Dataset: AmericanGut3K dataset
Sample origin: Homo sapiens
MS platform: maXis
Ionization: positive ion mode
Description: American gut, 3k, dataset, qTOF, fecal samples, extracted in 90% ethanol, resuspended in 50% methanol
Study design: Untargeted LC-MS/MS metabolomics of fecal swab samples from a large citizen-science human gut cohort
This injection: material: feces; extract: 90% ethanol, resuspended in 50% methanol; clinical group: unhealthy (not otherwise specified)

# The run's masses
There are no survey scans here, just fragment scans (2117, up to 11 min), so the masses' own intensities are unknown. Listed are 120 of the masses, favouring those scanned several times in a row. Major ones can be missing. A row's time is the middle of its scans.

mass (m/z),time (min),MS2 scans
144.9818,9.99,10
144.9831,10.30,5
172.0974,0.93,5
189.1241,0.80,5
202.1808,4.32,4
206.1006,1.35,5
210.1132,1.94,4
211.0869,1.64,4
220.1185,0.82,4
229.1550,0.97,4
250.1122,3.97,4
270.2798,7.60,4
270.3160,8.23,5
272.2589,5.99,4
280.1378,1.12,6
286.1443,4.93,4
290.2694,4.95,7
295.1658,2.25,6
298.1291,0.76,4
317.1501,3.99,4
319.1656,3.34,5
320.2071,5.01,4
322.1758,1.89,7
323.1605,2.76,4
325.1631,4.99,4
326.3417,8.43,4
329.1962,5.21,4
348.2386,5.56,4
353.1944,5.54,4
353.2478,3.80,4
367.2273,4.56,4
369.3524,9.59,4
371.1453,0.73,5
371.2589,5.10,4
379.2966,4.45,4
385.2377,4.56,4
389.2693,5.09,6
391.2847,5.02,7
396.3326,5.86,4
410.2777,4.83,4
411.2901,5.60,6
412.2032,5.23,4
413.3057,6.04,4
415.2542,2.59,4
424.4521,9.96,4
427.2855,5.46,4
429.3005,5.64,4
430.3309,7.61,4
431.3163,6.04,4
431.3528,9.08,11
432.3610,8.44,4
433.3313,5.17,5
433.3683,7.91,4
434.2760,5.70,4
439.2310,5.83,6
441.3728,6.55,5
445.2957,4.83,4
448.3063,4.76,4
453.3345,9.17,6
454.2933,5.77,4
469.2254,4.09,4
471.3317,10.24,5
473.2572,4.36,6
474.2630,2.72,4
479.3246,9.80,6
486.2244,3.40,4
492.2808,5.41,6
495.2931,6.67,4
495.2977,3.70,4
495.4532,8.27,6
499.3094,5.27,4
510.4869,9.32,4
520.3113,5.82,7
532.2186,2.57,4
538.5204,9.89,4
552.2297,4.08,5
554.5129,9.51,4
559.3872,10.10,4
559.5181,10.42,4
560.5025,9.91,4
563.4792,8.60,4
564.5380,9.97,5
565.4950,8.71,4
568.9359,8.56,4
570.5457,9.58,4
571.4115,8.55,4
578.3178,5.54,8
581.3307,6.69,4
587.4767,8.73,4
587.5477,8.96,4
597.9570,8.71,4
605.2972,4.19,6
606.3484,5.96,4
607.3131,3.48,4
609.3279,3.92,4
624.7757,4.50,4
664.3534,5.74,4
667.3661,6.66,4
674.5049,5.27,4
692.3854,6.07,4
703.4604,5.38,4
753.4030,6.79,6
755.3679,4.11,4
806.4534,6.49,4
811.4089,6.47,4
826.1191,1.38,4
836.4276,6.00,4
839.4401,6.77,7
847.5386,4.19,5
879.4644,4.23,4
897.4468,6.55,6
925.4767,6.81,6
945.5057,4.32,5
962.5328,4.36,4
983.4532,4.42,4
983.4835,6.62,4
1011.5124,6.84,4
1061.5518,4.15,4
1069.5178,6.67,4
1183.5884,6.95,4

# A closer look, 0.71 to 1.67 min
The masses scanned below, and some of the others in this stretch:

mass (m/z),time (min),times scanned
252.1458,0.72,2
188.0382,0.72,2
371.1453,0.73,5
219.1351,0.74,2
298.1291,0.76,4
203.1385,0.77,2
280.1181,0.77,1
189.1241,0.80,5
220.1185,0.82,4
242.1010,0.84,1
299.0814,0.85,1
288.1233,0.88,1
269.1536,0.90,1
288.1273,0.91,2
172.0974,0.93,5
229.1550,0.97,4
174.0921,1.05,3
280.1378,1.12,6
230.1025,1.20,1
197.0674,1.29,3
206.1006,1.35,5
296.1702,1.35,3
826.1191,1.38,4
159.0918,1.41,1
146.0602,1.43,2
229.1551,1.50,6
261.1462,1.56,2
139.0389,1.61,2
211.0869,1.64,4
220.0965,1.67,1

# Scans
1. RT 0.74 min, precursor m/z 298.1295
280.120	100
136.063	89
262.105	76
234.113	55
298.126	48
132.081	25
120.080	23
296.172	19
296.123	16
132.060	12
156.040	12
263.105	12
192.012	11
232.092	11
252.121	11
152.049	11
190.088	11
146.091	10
Ion formula probably C14H20NO6+. This scan alone may not settle the call.

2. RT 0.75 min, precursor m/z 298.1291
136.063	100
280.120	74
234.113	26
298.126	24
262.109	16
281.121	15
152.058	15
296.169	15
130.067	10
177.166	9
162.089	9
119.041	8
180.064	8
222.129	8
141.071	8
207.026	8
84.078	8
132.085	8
Ion formula probably C14H20NO6+. This scan alone may not settle the call.

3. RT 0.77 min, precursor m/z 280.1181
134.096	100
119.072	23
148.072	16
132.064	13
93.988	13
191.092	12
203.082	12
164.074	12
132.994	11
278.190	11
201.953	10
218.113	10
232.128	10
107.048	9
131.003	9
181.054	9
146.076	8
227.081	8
Ion formula probably C14H18NO5+. Estimated probability 0.57.
Peak assignments: 191.092 C8H15O5+ (loss of C6H3N); 134.096 C9H12N+ (loss of C5H6O5); 119.072 C8H9N+•; 107.048 C7H7O+ (loss of C7H11NO4)

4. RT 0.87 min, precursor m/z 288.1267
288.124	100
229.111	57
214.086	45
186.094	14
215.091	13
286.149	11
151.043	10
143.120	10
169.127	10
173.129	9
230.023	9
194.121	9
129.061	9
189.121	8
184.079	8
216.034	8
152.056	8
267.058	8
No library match. No confident formula.

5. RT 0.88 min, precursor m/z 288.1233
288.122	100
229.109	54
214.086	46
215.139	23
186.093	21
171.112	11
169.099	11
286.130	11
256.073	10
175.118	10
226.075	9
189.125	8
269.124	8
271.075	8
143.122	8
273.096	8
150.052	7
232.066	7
C16H18NO4+; most likely C16H17NO4 as [M+H]+. No structure assigned.

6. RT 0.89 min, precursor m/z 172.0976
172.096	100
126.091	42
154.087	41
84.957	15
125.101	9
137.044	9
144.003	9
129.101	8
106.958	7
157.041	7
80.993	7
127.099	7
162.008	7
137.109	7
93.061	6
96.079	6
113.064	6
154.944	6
C8H14NO3+; most likely C8H13NO3 as [M+H]+. No structure assigned.

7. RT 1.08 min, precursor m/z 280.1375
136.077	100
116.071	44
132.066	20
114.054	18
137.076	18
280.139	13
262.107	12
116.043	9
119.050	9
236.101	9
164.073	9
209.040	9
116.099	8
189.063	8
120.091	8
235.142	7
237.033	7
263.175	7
Ion formula probably C11H22NO7+. This scan alone may not settle the call.

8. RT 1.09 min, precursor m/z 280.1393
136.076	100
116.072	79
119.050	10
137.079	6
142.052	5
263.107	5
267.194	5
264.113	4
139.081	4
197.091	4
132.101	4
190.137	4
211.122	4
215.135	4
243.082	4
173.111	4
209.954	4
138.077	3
Ion formula probably C11H22NO7+. This scan alone may not settle the call. Estimated probability 0.74.
Peak assignments: 136.076 C8H10NO+

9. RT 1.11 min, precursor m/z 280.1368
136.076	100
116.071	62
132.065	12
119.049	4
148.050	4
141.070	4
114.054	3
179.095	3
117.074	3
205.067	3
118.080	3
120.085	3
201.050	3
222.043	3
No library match. No confident formula. By mass alone: 136.076 C8H10NO+, 132.065 C5H10NO3+. Possible markers: 136.076 (tyrosine immonium).

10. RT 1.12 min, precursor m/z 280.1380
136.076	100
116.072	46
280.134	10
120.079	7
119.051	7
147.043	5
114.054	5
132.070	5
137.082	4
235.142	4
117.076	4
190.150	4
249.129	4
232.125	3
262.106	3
Ion formula probably C11H22NO7+. This scan alone may not settle the call. Estimated probability 0.70.
Peak assignments: 147.043 C9H7O2+; 136.076 C8H10NO+; 114.054 C5H8NO2+ (loss of C6H14O5)

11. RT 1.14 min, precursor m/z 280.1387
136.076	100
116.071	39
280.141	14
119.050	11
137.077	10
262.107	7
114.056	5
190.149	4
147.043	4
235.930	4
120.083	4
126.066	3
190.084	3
Ion formula probably C11H22NO7+. This scan alone may not settle the call. Estimated probability 0.78.
Peak assignments: 280.141 C11H22NO7+ (precursor); 147.043 C9H7O2+; 136.076 C8H10NO+; 119.050 C8H7O+; 116.071 C5H10NO2+ (loss of C6H12O5)

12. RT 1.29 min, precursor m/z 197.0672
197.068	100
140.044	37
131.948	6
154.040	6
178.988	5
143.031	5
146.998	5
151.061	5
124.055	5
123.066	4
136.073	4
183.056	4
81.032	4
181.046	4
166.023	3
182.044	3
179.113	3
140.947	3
Ion formula C7H9N4O3+; adduct and structure open. This scan alone may not settle the call.

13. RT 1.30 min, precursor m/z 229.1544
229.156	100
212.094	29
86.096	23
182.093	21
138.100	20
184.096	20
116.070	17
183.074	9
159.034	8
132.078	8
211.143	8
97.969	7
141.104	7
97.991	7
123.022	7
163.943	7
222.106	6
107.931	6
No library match. No confident formula. Mass differences fit H2O to 211.143, C2H7N to 184.096. By mass alone: 116.070 C5H10NO2+, 86.096 C5H12N+. Possible markers: 86.096 (leucine or isoleucine immonium).

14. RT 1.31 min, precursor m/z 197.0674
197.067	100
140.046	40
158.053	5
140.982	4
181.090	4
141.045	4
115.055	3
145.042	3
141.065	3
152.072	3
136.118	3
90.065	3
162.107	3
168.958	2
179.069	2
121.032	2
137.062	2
Likely 1,7-dimethyluric acid, Cn1c(=O)[nH]c2[nH]c(=O)n(C)c2c1=O (C7H8N4O3, [M+H]+).

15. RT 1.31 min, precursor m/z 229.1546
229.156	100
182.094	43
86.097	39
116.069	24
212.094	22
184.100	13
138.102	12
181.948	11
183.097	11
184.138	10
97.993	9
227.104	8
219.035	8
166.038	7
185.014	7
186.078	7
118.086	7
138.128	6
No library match. No confident formula. By mass alone: 138.128 C9H16N+, 118.086 C5H12NO2+, 86.097 C5H12N+. Possible markers: 86.097 (leucine or isoleucine immonium).

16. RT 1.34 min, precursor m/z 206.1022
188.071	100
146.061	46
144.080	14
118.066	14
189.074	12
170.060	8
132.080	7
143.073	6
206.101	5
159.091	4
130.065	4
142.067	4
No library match. No confident formula. By mass alone: 118.066 C8H8N+.

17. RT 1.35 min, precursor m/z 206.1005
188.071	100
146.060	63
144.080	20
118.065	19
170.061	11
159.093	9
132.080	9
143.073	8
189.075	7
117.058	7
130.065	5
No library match. No confident formula. By mass alone: 144.080 C10H10N+, 132.080 C9H10N+, 130.065 C9H8N+, 118.065 C8H8N+.

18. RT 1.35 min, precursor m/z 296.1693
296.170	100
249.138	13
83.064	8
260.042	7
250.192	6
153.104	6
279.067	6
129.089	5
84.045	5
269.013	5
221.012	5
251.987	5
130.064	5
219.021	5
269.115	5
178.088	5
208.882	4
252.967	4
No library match. No confident formula. By mass alone: 84.045 C4H6NO+. Possible markers: 84.045 (glutamate or glutamine fragment).

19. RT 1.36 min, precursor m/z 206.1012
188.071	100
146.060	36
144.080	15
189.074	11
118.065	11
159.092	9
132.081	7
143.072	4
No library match. No confident formula. By mass alone: 144.080 C10H10N+, 132.081 C9H10N+, 118.065 C8H8N+.

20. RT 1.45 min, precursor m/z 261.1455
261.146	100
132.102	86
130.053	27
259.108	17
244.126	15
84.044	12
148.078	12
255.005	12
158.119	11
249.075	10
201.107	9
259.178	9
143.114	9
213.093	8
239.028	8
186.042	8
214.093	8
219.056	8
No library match. No confident formula. Mass differences fit C5H7NO3 to 132.102. By mass alone: 84.044 C4H6NO+.

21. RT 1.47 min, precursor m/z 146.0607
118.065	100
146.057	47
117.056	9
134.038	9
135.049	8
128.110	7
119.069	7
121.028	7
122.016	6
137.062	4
Ion formula probably C9H8NO+. This scan alone may not settle the call. Estimated probability 0.82.
Peak assignments: 118.065 C8H8N+ (loss of CO)

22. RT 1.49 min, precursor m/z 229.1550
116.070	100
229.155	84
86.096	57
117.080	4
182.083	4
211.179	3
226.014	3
Ion formula probably C11H21N2O3+. Estimated probability 0.61. Class: Carboxylic acids and derivatives.
Ranked candidates for C11H20N2O3 [M+H]+: 0.22 H-Ile-Pro-OH, CCC(C)C(N)C(=O)N1CCCC1C(=O)O; 0.07 Leucylproline, CC(C)CC(N)C(=O)N1CCCC1C(=O)O; 0.71 other
Peak assignments: 229.155 C11H21N2O3+ (precursor); 116.070 C5H10NO2+ (loss of C6H11NO); 86.096 C5H12N+ (loss of C6H9NO3)

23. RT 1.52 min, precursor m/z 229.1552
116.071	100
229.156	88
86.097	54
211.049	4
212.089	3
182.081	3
C11H21N2O3+; most likely C11H20N2O3 as [M+H]+. No structure assigned. This scan alone may not settle the call. Estimated probability 0.93.
Ranked candidates for C11H20N2O3 [M+H]+: 0.17 H-Ile-Pro-OH, CCC(C)C(N)C(=O)N1CCCC1C(=O)O; 0.13 Leucylproline, CC(C)CC(N)C(=O)N1CCCC1C(=O)O; 0.70 other
Peak assignments: 229.156 C11H21N2O3+ (precursor); 116.071 C5H10NO2+ (loss of C6H11NO); 86.097 C5H12N+ (loss of C6H9NO3)

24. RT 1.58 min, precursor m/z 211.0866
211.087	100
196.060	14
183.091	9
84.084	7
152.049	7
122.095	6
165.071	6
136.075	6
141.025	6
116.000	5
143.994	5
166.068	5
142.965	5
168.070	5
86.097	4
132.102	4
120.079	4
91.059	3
C13H11N2O+; most likely C13H10N2O as [M+H]+. No structure assigned.

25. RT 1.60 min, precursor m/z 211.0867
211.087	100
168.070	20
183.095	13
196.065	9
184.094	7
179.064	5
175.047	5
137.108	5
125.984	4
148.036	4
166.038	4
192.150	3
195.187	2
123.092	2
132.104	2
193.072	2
C13H11N2O+; most likely C13H10N2O as [M+H]+. No structure assigned.

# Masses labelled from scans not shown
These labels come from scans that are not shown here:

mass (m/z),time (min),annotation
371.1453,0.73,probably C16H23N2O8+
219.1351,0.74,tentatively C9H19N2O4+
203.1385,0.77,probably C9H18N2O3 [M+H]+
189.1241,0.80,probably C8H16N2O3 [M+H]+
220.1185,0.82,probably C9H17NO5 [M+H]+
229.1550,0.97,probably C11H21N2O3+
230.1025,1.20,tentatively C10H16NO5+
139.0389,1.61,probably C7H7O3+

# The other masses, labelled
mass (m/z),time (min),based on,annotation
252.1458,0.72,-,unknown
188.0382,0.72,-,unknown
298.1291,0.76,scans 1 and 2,tentatively C14H20NO6+
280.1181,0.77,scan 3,tentatively C14H18NO5+
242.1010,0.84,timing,probably [M+Na]+ of the molecule that gives 220.1185 (C9H17NO5)
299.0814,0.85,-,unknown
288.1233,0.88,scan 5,probably C16H17NO4 [M+H]+
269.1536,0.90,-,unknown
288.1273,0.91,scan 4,unknown
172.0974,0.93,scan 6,probably C8H13NO3 [M+H]+
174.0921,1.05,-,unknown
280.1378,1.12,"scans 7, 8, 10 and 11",tentatively C11H22NO7+
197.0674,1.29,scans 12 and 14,"likely 1,7-dimethyluric acid, C7H8N4O3 [M+H]+"
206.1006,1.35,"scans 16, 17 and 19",unknown
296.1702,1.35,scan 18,unknown
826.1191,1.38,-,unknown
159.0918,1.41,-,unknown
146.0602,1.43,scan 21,tentatively C9H8NO+
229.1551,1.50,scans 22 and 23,probably C11H20N2O3 [M+H]+
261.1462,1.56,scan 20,unknown
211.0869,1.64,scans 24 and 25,probably C13H10N2O [M+H]+
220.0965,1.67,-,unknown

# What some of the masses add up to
- At 0.82 min, 2 masses probably come from one molecule, C9H17NO5: 220.1185 [M+H]+ and 242.1010 [M+Na]+.